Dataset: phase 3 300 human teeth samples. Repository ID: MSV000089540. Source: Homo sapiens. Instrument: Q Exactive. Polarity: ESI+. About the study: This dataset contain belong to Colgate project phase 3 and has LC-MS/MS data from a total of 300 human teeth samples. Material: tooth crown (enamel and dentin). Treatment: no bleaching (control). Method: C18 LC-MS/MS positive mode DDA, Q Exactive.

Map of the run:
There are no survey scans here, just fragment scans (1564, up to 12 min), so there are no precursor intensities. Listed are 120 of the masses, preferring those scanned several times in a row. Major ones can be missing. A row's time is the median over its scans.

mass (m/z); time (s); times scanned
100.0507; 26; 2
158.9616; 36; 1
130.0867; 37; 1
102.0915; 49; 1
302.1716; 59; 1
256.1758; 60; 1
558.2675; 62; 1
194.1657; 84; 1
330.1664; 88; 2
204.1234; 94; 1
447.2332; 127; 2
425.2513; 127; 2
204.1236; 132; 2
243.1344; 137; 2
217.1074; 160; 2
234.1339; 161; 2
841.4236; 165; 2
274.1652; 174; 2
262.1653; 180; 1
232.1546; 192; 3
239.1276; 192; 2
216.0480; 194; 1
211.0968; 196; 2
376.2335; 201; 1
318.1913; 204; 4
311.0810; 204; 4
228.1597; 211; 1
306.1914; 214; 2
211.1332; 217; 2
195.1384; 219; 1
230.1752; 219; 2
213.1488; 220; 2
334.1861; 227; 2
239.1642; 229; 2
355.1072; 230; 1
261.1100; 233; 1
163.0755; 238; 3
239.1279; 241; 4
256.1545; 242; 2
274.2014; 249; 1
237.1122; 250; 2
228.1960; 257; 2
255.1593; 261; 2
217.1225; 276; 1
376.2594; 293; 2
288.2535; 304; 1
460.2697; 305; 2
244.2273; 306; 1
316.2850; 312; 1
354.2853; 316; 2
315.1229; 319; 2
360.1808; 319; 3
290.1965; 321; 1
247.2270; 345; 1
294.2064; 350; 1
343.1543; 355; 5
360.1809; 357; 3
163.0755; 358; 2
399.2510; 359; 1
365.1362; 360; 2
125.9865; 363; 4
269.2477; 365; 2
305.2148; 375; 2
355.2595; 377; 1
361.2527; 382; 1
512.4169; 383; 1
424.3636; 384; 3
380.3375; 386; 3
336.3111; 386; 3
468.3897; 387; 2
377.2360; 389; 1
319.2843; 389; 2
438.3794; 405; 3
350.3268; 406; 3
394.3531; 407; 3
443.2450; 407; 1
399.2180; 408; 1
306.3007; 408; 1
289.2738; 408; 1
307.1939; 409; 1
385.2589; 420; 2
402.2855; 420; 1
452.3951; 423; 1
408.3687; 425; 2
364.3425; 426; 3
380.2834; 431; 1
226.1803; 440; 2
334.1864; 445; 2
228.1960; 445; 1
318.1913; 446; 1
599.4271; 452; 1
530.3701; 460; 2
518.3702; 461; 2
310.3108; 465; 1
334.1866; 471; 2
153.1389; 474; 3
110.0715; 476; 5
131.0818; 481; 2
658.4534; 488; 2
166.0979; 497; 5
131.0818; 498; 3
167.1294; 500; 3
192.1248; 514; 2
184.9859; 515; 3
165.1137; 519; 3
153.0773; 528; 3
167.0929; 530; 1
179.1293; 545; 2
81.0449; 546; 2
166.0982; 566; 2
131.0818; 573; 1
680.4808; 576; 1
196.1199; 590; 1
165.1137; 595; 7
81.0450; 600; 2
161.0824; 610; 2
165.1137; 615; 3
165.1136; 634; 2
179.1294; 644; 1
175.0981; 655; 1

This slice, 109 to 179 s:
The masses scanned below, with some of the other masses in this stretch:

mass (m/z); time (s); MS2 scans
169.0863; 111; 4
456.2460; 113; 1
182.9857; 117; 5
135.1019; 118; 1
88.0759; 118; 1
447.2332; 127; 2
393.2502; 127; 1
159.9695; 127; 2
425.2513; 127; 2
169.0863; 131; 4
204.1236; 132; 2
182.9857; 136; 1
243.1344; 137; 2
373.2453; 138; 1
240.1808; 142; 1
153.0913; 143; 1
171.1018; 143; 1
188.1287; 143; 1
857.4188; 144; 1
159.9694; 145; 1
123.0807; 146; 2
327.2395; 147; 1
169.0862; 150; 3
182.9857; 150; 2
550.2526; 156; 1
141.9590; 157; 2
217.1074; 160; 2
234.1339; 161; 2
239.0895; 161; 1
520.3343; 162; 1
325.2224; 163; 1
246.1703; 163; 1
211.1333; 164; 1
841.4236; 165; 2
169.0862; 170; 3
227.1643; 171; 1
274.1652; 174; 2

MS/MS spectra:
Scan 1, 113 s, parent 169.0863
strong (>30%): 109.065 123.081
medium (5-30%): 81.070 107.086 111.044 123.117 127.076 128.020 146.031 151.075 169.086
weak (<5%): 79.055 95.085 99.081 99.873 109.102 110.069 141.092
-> Assigned ions: 123.081 C8H11O+, 109.065 C7H9O+. Ion C9H13O3+, likely [M+H]+ of C9H12O3; structure open. (p = 0.81).
Candidates for C9H12O3 [M+H]+, with the chance of each:
- 3,5-dimethyl-5-(2-oxopropyl)furan-2-one, CC(=O)CC1(C)C=C(C)C(=O)O1 (0.10)
- 3-methyl-2-(3-oxobutyl)-2H-furan-5-one, CC(=O)CCC1OC(=O)C=C1C (0.08)
- CC(=O)CC1(C)OC(C)=CC1=O (in silico) (0.04)
- other (0.78)

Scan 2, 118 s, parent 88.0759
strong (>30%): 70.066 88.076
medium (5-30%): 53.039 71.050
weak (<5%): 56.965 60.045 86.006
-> Assigned product ions: 71.050 C4H7O+, 70.066 C4H8N+, 53.039 C4H5+. Ion C4H10NO+, likely [M+H]+ of C4H9NO; structure open. (p = 0.86).
Candidates for C4H9NO [M+H]+, with the chance of each:
- 3-aminobut-3-en-2-ol, C=C(N)C(C)O (0.12)
- 1-aminobut-3-en-1-ol, C=CCC(N)O (0.04)
- 2-methylazetidin-2-ol, CC1(O)CCN1 (0.04)
- other (0.80)

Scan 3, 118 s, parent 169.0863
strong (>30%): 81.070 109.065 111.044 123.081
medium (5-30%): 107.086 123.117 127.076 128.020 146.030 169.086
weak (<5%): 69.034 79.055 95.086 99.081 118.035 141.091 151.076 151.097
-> Ion C9H13O3+, likely [M+H]+ of C9H12O3; structure open. (p = 0.78).
Candidates for C9H12O3 [M+H]+, with the chance of each:
- 3-methyl-2-(3-oxobutyl)-2H-furan-5-one, CC(=O)CCC1OC(=O)C=C1C (0.24)
- CC(=O)CCC1=C(C)COC1=O (in silico) (0.08)
- 3,5-dimethyl-5-(2-oxopropyl)furan-2-one, CC(=O)CC1(C)C=C(C)C(=O)O1 (0.05)
- 2-(3-oxobutyl)cyclopentane-1,3-dione, CC(=O)CCC1C(=O)CCC1=O (0.03)
- other (0.60)

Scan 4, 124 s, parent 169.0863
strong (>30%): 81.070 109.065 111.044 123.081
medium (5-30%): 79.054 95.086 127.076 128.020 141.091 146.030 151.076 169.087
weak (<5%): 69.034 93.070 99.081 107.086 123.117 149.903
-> Ion C9H13O3+, likely [M+H]+ of C9H12O3; structure open. (p = 0.81).
Candidates for C9H12O3 [M+H]+, with the chance of each:
- 3-methyl-2-(3-oxobutyl)-2H-furan-5-one, CC(=O)CCC1OC(=O)C=C1C (0.13)
- 3,5-dimethyl-5-(2-oxopropyl)furan-2-one, CC(=O)CC1(C)C=C(C)C(=O)O1 (0.05)
- CC(=O)CCC1=C(C)COC1=O (in silico) (0.04)
- other (0.78)

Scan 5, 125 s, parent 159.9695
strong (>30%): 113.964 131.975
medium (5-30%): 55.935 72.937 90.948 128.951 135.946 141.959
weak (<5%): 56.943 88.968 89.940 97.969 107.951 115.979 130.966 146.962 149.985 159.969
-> Likely inorganic or metal-containing ion. (p = 0.80)

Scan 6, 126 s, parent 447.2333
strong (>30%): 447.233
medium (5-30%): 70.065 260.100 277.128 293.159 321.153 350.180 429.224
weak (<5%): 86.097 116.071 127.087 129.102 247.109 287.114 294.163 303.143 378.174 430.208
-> Assigned ions: 350.180 C14H25N5NaO4+, 321.153 C13H22N4NaO4+, 293.159 C12H22N4NaO3+, 70.065 C4H8N+. Ion C19H32N6NaO5+; neutral C19H32N6O5, RDBE 7; structure open.

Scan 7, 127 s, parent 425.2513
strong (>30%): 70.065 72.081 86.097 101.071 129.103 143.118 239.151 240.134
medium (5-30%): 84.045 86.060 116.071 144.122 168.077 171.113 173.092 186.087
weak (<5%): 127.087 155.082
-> Low-mass fragments fit 143.118 C7H15N2O+, 129.103 C6H13N2O+, 101.071 C4H9N2O+, 86.097 C5H12N+, 72.081 C4H10N+. Ranked ion formulas (unconfirmed): C19H33N6O5+ 0.19.

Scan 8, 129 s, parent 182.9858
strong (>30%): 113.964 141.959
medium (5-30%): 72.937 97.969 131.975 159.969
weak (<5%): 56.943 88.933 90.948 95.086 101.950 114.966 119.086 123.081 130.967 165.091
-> Likely inorganic or metal-containing ion. (p = 0.80)

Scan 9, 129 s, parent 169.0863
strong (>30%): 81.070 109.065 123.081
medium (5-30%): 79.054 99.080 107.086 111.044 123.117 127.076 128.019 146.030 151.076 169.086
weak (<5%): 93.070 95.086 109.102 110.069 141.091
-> The ion is C9H13O3+. (p = 1.00)

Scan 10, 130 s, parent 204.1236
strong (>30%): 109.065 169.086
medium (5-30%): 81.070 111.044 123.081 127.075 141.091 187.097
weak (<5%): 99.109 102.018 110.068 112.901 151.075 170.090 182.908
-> The ion is C9H18NO4+. (p = 1.00) Likely class: Lactones.

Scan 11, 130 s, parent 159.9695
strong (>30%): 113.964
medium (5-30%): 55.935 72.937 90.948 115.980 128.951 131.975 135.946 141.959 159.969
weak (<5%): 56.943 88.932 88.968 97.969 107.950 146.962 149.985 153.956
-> Likely inorganic or metal-containing ion. (p = 0.80)

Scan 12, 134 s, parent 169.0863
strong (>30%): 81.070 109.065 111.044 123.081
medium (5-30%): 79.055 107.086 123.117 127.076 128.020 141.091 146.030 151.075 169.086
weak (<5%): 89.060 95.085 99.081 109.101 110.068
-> The ion is C9H13O3+. (p = 1.00)

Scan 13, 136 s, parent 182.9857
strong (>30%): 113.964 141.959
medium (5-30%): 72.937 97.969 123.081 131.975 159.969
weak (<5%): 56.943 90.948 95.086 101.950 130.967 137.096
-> Likely inorganic or metal-containing ion. (p = 0.80)

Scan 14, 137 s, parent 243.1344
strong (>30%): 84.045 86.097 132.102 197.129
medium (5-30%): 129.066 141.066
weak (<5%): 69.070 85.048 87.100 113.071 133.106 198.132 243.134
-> Fragment formulas: 132.102 C6H14NO2+, 86.097 C5H12N+, 84.045 C4H6NO+. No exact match. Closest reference: Pyroglutamylvaline, CC(C)C(NC(=O)C1CCC(=O)N1)C(=O)O ([M+H]+ 229.1183), shifted by +14.0157 (+CH2). So [M+H]+ of C11H18N2O4. Likely change: one more CH2 (methylated form or homolog). The link is tentative.

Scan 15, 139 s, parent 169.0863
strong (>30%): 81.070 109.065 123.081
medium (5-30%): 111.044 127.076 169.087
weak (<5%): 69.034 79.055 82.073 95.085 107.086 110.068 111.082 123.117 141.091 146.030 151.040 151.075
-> Assigned product ions: 109.065 C7H9O+, 81.070 C6H9+. Level 3: related to the [M+H]+ ion of 4-hydroxy-3-methylbenzoic acid, Cc1cc(C(=O)O)ccc1O, with +CH4 (+16.0313 Da). So [M+H]+ of C9H12O3. The link is tentative.

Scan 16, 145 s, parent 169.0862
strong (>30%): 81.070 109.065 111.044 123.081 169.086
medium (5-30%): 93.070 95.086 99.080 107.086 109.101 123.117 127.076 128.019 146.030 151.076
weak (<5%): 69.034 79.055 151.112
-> Ion C9H13O3+, likely [M+H]+ of C9H12O3; structure open. (p = 0.81).
Candidates for C9H12O3 [M+H]+, with the chance of each:
- 3,5-dimethyl-5-(2-oxopropyl)furan-2-one, CC(=O)CC1(C)C=C(C)C(=O)O1 (0.10)
- 3-methyl-2-(3-oxobutyl)-2H-furan-5-one, CC(=O)CCC1OC(=O)C=C1C (0.08)
- CC(=O)CC1(C)OC(C)=CC1=O (in silico) (0.04)
- other (0.78)

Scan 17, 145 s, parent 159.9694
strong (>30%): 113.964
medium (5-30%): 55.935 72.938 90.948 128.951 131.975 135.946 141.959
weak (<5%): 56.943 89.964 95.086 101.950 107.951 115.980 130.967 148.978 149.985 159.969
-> Likely inorganic or metal-containing ion. (p = 0.80)

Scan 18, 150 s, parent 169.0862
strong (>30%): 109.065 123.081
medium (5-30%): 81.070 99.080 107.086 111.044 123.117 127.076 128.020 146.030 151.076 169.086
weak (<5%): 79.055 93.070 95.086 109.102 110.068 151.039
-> Fragment formulas: 123.081 C8H11O+, 111.044 C6H7O2+, 109.065 C7H9O+, 81.070 C6H9+. The ion is C9H13O3+. (p = 1.00)

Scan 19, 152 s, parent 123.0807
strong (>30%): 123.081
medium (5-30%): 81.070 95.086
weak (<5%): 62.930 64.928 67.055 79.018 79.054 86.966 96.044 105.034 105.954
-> Ion C8H11O+, likely [M+H]+ of C8H10O; structure open. (p = 0.97).
Candidates for C8H10O [M+H]+, with the chance of each:
- 2-Phenylethanol, OCCc1ccccc1 (0.05)
- 2-Methylbenzyl alcohol, Cc1ccccc1CO (0.05)
- 4-Methylbenzyl alcohol, Cc1ccc(CO)cc1 (0.04)
- 3-methylbenzyl alcohol, Cc1cccc(CO)c1 (0.04)
- 1-Phenylethanol, CC(O)c1ccccc1 (0.04)
- other (0.78)

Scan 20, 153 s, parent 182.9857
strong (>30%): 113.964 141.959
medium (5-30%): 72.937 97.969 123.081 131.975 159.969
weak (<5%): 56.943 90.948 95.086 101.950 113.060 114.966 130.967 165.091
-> Likely inorganic or metal-containing ion. (p = 0.80)

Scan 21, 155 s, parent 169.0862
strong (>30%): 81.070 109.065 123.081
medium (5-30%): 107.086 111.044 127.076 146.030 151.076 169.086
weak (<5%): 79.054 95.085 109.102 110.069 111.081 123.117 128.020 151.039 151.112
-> Fragments: 123.081 C8H11O+, 109.065 C7H9O+, 81.070 C6H9+. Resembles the [M+H]+ spectrum of 4-hydroxy-3-methylbenzoic acid (Cc1cc(C(=O)O)ccc1O, m/z 153.0546); the precursor differs by +CH4. Formula C9H12O3, [M+H]+. The scaffold is a hypothesis.

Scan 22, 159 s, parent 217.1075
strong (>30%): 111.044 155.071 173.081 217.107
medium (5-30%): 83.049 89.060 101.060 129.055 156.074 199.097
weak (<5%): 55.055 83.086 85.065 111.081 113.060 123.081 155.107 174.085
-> Assigned ions: 173.081 C8H13O4+, 155.071 C8H11O3+. The ion is C10H17O5+. (p = 0.99)

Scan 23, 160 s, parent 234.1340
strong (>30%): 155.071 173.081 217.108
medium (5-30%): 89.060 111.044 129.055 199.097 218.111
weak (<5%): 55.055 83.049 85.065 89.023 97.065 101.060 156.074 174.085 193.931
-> The ion is C10H20NO5+. (p = 1.00)

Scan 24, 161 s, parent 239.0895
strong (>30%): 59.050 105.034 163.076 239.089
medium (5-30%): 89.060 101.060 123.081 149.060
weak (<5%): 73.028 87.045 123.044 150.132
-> [M+Na]+ of C10H16O5; best candidate, uncertain: Lactone G (AA-DEG), O=C1CCCCC(=O)OCCOCCO1. Another ion of the same compound would help confirm this. (p = 0.58)

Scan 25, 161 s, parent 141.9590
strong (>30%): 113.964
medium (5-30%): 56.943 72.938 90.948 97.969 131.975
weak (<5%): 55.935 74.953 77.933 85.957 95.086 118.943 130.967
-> Likely inorganic or metal-containing ion. (p = 0.80)

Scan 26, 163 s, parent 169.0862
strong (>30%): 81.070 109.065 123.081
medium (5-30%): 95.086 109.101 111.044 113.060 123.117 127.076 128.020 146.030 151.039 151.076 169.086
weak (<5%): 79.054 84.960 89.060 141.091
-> The ion is C9H13O3+. (p = 1.00)

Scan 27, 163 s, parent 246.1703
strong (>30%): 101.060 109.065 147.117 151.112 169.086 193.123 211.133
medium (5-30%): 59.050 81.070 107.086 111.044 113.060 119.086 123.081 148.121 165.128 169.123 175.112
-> The ion is C12H24NO4+. (p = 1.00)

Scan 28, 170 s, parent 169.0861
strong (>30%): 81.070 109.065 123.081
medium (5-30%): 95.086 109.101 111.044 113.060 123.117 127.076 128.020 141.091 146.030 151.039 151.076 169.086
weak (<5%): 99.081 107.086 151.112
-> Ion C9H13O3+, likely [M+H]+ of C9H12O3; structure open. (p = 0.81).
Candidates for C9H12O3 [M+H]+, with the chance of each:
- 3-methyl-2-(3-oxobutyl)-2H-furan-5-one, CC(=O)CCC1OC(=O)C=C1C (0.27)
- 3,5-dimethyl-5-(2-oxopropyl)furan-2-one, CC(=O)CC1(C)C=C(C)C(=O)O1 (0.14)
- CC(=O)CCC1=C(C)COC1=O (in silico) (0.05)
- other (0.54)

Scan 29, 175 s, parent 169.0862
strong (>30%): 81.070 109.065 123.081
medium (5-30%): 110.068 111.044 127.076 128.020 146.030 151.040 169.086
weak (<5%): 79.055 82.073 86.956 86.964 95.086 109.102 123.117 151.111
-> Peaks explained: 123.081 C8H11O+, 109.065 C7H9O+, 81.070 C6H9+. Ion C9H13O3+, likely [M+H]+ of C9H12O3; structure open. (p = 0.82).
Candidates for C9H12O3 [M+H]+, with the chance of each:
- 3-methyl-2-(3-oxobutyl)-2H-furan-5-one, CC(=O)CCC1OC(=O)C=C1C (0.27)
- 3,5-dimethyl-5-(2-oxopropyl)furan-2-one, CC(=O)CC1(C)C=C(C)C(=O)O1 (0.14)
- CC(=O)CCC1=C(C)COC1=O (in silico) (0.05)
- other (0.54)

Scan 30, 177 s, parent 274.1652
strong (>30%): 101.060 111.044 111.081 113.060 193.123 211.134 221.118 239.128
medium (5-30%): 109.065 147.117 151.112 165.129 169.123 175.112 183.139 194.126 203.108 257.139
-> The ion is C13H24NO5+. (p = 1.00)

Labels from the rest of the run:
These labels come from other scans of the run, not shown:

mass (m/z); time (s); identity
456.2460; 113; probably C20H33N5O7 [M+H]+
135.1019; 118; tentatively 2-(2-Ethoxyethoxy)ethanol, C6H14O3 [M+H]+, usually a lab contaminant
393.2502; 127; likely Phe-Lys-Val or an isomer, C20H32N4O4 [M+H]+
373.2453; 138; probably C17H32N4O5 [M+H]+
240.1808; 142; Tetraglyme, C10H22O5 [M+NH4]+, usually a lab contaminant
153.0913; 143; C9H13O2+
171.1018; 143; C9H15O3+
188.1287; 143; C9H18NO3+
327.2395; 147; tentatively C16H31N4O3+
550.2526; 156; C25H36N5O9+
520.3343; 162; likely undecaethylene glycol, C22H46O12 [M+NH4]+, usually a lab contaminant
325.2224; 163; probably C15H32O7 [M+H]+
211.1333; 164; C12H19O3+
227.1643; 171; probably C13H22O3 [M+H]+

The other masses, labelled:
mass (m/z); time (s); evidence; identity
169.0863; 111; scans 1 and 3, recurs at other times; probably C9H12O3 [M+H]+ (perhaps background, or a peak's tail)
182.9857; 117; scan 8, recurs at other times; probably an inorganic or metal-containing ion (perhaps background, or a peak's tail)
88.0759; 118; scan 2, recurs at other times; probably C4H9NO [M+H]+ (perhaps background, or a peak's tail)
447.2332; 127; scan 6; C19H32N6NaO5+
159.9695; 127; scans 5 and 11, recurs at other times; probably an inorganic or metal-containing ion (perhaps background, or a peak's tail)
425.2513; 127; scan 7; unassigned
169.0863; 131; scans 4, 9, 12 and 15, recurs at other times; probably C9H12O3 [M+H]+ (perhaps background, or a peak's tail)
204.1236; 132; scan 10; C9H18NO4+
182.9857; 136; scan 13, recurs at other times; probably an inorganic or metal-containing ion (perhaps background, or a peak's tail)
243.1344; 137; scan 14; probably C11H18N2O4 [M+H]+
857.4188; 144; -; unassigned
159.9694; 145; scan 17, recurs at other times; probably an inorganic or metal-containing ion (perhaps background, or a peak's tail)
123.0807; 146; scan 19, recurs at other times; probably C8H10O [M+H]+ (perhaps background, or a peak's tail)
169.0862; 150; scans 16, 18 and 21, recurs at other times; probably C9H12O3 [M+H]+ (perhaps background, or a peak's tail)
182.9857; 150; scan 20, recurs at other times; probably an inorganic or metal-containing ion (perhaps background, or a peak's tail)
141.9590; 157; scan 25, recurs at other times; probably an inorganic or metal-containing ion (perhaps background, or a peak's tail)
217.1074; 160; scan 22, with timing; probably [M+H]+ of the molecule that gives 239.0895 (tentatively Lactone G (AA-DEG)), usually a lab contaminant
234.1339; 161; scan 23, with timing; probably [M+NH4]+ of the molecule that gives 239.0895 (tentatively Lactone G (AA-DEG)), usually a lab contaminant
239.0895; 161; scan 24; tentatively Lactone G (AA-DEG), C10H16O5 [M+Na]+, usually a lab contaminant
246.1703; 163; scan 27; C12H24NO4+
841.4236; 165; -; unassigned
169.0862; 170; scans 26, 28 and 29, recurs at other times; probably C9H12O3 [M+H]+ (perhaps background, or a peak's tail)
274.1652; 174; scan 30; C13H24NO5+

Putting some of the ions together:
- At 161 s, 3 masses probably come from one molecule, tentatively Lactone G (AA-DEG) (C10H16O5), usually a lab contaminant: 239.0895 [M+Na]+, 217.1074 [M+H]+ and 234.1339 [M+NH4]+.